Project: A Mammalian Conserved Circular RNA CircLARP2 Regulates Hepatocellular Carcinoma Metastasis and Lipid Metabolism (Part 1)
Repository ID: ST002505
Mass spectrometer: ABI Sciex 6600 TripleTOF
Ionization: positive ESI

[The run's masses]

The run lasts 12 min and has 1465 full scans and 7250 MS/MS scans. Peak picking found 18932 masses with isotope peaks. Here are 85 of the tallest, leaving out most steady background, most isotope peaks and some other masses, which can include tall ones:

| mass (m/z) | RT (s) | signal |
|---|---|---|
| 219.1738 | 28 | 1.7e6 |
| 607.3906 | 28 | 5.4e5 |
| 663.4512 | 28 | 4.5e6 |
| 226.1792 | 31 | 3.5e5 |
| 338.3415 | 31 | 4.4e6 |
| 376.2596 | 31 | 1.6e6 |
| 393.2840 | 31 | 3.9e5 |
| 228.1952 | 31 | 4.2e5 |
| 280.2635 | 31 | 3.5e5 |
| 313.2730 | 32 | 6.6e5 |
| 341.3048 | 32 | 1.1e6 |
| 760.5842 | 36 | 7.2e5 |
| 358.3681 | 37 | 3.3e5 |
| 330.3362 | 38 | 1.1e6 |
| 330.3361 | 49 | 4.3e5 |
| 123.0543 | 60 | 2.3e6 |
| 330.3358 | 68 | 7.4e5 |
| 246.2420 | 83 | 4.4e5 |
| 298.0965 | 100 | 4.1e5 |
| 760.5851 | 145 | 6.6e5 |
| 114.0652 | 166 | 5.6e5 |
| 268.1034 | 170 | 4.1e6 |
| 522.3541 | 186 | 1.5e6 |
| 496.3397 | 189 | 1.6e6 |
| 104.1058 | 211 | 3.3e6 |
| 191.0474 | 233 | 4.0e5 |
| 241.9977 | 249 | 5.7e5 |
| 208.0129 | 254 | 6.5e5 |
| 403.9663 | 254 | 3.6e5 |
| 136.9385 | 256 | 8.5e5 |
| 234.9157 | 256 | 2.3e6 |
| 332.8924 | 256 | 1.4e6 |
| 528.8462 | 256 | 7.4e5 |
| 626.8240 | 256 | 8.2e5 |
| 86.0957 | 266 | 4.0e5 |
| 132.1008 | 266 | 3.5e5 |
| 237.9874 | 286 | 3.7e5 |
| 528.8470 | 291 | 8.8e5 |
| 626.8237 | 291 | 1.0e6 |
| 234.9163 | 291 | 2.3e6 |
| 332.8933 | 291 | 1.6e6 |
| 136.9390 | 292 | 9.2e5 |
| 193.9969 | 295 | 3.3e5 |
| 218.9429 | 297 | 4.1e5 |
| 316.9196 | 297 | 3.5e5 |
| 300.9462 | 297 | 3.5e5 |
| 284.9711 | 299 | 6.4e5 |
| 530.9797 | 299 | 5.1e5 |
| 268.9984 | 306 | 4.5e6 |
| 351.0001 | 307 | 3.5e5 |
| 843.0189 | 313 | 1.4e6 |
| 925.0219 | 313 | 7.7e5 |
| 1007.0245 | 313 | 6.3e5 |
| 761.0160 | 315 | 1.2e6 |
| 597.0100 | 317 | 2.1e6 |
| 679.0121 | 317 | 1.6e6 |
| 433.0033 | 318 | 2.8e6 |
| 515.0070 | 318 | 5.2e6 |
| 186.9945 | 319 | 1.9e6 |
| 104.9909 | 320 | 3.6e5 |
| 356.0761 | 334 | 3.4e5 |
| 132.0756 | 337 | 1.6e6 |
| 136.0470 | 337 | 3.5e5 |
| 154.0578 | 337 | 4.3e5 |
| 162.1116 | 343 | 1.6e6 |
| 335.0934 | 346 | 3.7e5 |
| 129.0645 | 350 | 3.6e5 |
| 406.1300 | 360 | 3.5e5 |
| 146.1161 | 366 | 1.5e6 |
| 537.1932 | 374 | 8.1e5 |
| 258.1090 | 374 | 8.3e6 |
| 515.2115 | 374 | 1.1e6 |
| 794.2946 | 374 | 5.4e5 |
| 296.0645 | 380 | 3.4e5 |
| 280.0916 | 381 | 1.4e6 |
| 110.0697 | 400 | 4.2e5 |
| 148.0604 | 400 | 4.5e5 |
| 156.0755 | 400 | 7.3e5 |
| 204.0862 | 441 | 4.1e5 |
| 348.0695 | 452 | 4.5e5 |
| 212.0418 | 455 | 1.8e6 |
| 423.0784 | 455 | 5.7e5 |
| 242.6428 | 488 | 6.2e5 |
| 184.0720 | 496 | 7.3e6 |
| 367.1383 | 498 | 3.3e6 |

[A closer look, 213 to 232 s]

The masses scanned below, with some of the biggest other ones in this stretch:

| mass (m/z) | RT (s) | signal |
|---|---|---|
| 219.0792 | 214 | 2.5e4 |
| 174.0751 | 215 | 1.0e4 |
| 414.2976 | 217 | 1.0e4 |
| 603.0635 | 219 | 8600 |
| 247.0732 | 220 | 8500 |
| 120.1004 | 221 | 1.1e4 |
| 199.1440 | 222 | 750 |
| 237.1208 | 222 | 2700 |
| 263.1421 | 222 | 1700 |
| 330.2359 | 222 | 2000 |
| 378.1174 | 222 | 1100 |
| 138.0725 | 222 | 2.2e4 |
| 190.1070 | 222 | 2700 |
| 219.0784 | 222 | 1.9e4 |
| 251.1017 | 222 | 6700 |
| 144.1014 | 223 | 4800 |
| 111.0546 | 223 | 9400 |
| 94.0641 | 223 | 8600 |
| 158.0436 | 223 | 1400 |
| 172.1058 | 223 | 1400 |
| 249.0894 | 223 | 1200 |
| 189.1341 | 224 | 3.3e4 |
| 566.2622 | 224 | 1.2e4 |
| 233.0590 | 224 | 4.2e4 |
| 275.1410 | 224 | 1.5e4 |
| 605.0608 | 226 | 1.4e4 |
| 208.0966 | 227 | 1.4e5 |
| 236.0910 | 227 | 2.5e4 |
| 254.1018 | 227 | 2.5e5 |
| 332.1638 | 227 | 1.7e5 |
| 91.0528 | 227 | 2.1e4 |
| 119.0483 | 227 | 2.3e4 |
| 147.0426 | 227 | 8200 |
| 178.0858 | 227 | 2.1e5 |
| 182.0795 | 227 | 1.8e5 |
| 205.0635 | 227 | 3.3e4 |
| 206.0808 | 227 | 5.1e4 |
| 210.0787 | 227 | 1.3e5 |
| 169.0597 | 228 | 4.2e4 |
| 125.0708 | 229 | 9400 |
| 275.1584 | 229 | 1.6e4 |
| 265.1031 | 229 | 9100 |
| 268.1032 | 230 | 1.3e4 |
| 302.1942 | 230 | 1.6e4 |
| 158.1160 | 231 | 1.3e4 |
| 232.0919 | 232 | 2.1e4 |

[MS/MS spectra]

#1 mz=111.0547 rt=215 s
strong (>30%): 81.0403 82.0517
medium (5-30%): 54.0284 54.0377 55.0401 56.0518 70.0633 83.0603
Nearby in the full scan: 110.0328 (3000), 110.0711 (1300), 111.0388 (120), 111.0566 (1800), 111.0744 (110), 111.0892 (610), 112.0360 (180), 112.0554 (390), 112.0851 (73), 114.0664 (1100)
Neutral losses: CO to 83.0603. Fragments with one fitting formula: 83.0603 C4H7N2+.

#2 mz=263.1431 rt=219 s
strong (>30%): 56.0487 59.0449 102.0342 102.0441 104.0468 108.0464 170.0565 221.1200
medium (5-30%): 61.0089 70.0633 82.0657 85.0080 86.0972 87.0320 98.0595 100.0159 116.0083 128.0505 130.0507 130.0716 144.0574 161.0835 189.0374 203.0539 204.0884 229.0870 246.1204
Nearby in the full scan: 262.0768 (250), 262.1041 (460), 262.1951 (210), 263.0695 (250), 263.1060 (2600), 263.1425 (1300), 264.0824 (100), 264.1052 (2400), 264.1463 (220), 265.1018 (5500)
Fragments with one fitting formula: 86.0972 C5H12N+, 82.0657 C5H8N+, 56.0487 C3H6N+. The spectrum may be mixed.

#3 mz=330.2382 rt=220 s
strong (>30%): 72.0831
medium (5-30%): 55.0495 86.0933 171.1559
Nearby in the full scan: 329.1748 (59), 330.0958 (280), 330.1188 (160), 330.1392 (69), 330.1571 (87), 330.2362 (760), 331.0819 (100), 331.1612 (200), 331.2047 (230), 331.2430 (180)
Ion formula C16H32N3O4+; adduct and structure open. A better scan would help confirm this. Some main peaks are unassigned, so the spectrum may be mixed. The spectrum may be mixed.

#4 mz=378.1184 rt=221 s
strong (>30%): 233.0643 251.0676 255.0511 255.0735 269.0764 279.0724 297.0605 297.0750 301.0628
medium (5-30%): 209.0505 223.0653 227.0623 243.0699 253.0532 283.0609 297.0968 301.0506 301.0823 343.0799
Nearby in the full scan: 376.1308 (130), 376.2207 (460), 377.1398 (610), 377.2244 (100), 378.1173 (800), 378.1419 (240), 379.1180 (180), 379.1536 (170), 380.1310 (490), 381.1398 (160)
Ion formula probably C18H20NO8+. A better scan would help confirm this.
Annotated peaks: m/z 233.0643 C9H13O7+ | m/z 251.0676 C16H11O3+ | m/z 255.0511 C11H11O7+ | m/z 283.0609 C16H11O5+ | m/z 297.0605 C13H13O8+ | m/z 297.0750 C17H13O5+ | m/z 297.0968 C14H17O7+ | m/z 343.0799 C18H15O7+

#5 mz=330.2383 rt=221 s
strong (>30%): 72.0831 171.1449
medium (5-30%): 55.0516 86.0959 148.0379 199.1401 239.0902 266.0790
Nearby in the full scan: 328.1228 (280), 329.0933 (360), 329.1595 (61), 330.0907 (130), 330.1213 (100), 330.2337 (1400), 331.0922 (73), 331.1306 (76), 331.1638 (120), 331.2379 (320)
Ion formula C16H32N3O4+; adduct and structure open. A better scan would help confirm this. Some main peaks are unassigned, so the spectrum may be mixed.

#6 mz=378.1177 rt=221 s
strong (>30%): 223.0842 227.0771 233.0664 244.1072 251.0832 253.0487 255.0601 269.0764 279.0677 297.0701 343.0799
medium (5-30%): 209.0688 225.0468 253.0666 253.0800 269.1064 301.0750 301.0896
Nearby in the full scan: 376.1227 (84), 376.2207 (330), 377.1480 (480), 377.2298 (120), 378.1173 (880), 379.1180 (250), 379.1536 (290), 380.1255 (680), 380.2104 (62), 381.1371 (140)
Ion formula probably C18H20NO8+.

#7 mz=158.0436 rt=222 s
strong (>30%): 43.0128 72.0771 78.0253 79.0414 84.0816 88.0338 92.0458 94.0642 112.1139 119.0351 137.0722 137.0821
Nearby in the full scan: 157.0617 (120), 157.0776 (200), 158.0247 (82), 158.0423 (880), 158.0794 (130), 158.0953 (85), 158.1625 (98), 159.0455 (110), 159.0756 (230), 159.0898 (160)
Ion formula probably C5H5N5Na+. Another ion of the same compound would help confirm this. Some main peaks are unassigned, so the spectrum may be mixed.

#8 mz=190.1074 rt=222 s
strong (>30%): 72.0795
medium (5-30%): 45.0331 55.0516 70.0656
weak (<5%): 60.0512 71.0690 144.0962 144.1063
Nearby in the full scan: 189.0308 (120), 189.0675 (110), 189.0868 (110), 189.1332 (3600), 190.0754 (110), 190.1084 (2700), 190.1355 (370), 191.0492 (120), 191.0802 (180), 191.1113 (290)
Ion formula C8H16NO4+; adduct and structure open. Likely class: Carboxylic acids and derivatives.
Annotated peaks: m/z 45.0331 C2H5O+ | m/z 70.0656 C4H8N+ | m/z 72.0795 C4H10N+

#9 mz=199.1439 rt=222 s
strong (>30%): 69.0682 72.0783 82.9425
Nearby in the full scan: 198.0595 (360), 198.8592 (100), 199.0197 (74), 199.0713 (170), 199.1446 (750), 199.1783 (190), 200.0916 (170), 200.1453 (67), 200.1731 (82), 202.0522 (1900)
Ion formula C10H19N2O2+; adduct and structure open. Another ion of the same compound would help confirm this. Some main peaks are unassigned, so the spectrum may be mixed.

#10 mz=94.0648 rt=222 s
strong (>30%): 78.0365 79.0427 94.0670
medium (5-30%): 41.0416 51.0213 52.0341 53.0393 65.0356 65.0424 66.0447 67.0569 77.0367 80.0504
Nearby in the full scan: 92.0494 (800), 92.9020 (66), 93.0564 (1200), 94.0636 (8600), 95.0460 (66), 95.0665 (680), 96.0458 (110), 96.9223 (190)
Fragments with one fitting formula: 80.0504 C5H6N+, 53.0393 C4H5+.

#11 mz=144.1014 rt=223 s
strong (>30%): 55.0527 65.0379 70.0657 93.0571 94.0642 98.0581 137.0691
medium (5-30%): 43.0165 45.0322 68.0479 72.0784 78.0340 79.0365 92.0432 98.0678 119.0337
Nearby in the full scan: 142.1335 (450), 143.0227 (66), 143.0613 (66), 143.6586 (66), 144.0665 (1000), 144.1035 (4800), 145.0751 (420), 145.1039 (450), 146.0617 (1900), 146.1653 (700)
Ion formula probably C7H14NO2+.
Annotated peaks: m/z 43.0165 C2H3O+ | m/z 45.0322 C2H5O+ | m/z 55.0527 C4H7+ | m/z 65.0379 C5H5+ | m/z 68.0479 C4H6N+ | m/z 70.0657 C4H8N+ | m/z 78.0340 C5H4N+ | m/z 94.0642 C6H8N+

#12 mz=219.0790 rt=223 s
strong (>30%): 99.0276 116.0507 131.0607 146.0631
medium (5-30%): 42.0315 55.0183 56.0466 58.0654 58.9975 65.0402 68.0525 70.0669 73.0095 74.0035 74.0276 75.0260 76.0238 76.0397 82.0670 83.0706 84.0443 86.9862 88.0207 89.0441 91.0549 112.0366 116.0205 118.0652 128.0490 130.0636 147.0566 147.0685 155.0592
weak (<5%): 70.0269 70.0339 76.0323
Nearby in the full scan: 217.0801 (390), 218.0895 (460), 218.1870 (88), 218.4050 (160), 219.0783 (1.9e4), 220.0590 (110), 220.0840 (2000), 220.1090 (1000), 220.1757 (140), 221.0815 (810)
Likely formula C8H14N2O3S ([M+H]+, ion C8H15N2O3S+). Likely class: Carboxylic acids and derivatives.
Annotated peaks: m/z 55.0183 C3H3O+ | m/z 58.0654 C3H8N+ | m/z 73.0095 C3H5S+ | m/z 75.0260 C3H7S+ | m/z 76.0397 C2H6NO2+ | m/z 84.0443 C4H6NO+ | m/z 88.0207 C3H6NS+ | m/z 91.0549 C7H7+ | m/z 99.0276 C5H7S+ | m/z 116.0507 C8H6N+ | m/z 118.0652 C8H8N+ | m/z 131.0607 C8H7N2+ | m/z 146.0631 C6H12NOS+
Possible structures for C8H14N2O3S [M+H]+ (probability): 0.11 CC1(C)NC(C(=O)NCC(=O)O)CS1 (in silico) | 0.06 CCC1NC(C(=O)NCC(=O)O)CS1 (in silico) | 0.03 C=CCSCC(N)C(=O)NCC(=O)O (in silico) | 0.80 something else

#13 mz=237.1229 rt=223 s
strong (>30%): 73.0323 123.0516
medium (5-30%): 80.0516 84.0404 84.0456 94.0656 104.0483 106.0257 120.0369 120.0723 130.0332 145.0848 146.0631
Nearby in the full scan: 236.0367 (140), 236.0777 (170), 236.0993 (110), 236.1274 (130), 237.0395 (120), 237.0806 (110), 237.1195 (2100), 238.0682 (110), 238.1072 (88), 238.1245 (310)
Fragments with one fitting formula: 94.0656 C6H8N+, 84.0456 C4H6NO+.

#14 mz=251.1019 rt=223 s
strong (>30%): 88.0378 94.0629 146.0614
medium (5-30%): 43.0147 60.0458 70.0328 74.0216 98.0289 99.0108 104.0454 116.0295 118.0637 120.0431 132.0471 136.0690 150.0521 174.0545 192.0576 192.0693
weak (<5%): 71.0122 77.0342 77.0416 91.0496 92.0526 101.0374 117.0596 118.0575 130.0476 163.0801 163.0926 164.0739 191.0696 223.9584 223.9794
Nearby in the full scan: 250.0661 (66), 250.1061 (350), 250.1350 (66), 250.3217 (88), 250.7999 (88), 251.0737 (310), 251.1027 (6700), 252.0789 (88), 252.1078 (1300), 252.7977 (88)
Ion formula C12H15N2O4+; adduct and structure open. A better scan would help confirm this.

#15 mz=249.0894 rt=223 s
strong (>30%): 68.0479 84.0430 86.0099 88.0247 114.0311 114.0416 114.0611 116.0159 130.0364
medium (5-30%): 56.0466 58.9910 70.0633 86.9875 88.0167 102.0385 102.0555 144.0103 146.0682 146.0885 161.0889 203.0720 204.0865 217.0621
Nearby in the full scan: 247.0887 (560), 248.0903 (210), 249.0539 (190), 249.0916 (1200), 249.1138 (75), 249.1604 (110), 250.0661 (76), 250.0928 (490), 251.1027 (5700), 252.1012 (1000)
Neutral losses: CH4O to 217.0621. Fragments with one fitting formula: 102.0555 C4H8NO2+.

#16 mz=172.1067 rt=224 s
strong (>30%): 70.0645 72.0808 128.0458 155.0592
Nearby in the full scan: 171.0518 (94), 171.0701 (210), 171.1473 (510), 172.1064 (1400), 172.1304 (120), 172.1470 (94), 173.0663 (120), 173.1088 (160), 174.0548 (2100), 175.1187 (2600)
Ion formula probably C7H14N3O2+. Another ion of the same compound would help confirm this.
Annotated peaks: m/z 70.0645 C4H8N+ | m/z 72.0808 C4H10N+ | m/z 128.0458 C4H6N3O2+

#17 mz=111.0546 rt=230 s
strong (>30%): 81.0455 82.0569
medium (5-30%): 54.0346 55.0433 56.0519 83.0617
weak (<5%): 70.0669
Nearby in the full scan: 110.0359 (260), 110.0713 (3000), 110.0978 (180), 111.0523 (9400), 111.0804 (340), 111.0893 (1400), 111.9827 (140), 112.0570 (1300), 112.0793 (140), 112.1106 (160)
Ion formula probably C5H7N2O+. May be an in-source fragment.

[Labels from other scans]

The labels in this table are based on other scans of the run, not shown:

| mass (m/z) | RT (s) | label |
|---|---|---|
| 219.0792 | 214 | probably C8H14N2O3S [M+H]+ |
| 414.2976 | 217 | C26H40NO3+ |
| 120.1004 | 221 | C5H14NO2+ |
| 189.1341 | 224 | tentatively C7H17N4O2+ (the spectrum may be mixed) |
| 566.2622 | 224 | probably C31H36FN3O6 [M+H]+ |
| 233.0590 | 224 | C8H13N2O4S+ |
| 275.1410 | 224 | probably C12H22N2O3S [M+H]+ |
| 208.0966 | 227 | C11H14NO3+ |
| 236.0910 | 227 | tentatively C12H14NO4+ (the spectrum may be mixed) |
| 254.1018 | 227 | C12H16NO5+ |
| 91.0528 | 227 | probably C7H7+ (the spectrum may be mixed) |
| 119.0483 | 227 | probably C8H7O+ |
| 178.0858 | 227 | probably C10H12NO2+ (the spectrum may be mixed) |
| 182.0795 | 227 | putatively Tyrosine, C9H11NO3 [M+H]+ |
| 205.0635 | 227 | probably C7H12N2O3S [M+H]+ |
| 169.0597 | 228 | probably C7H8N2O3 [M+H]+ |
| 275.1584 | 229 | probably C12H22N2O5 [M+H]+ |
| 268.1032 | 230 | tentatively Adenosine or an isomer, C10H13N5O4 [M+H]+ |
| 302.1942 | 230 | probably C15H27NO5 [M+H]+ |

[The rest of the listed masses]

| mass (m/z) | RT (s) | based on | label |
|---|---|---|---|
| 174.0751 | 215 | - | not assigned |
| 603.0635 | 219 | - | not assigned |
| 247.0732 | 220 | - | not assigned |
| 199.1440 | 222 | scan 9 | probably C10H19N2O2+ (the spectrum may be mixed) |
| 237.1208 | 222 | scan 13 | not assigned |
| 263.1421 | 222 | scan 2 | not assigned |
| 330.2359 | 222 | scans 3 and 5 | probably C16H32N3O4+ (the spectrum may be mixed) |
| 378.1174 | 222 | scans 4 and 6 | tentatively C18H20NO8+ |
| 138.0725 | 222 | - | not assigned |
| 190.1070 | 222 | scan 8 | C8H16NO4+ |
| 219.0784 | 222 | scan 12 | probably C8H14N2O3S [M+H]+ |
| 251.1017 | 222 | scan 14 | probably C12H15N2O4+ |
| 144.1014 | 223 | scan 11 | tentatively C7H14NO2+ |
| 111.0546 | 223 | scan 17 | tentatively C5H7N2O+ |
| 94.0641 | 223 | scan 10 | not assigned |
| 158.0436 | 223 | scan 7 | tentatively C5H5N5Na+ (the spectrum may be mixed) |
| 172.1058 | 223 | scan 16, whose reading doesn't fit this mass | not assigned |
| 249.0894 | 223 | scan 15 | not assigned |
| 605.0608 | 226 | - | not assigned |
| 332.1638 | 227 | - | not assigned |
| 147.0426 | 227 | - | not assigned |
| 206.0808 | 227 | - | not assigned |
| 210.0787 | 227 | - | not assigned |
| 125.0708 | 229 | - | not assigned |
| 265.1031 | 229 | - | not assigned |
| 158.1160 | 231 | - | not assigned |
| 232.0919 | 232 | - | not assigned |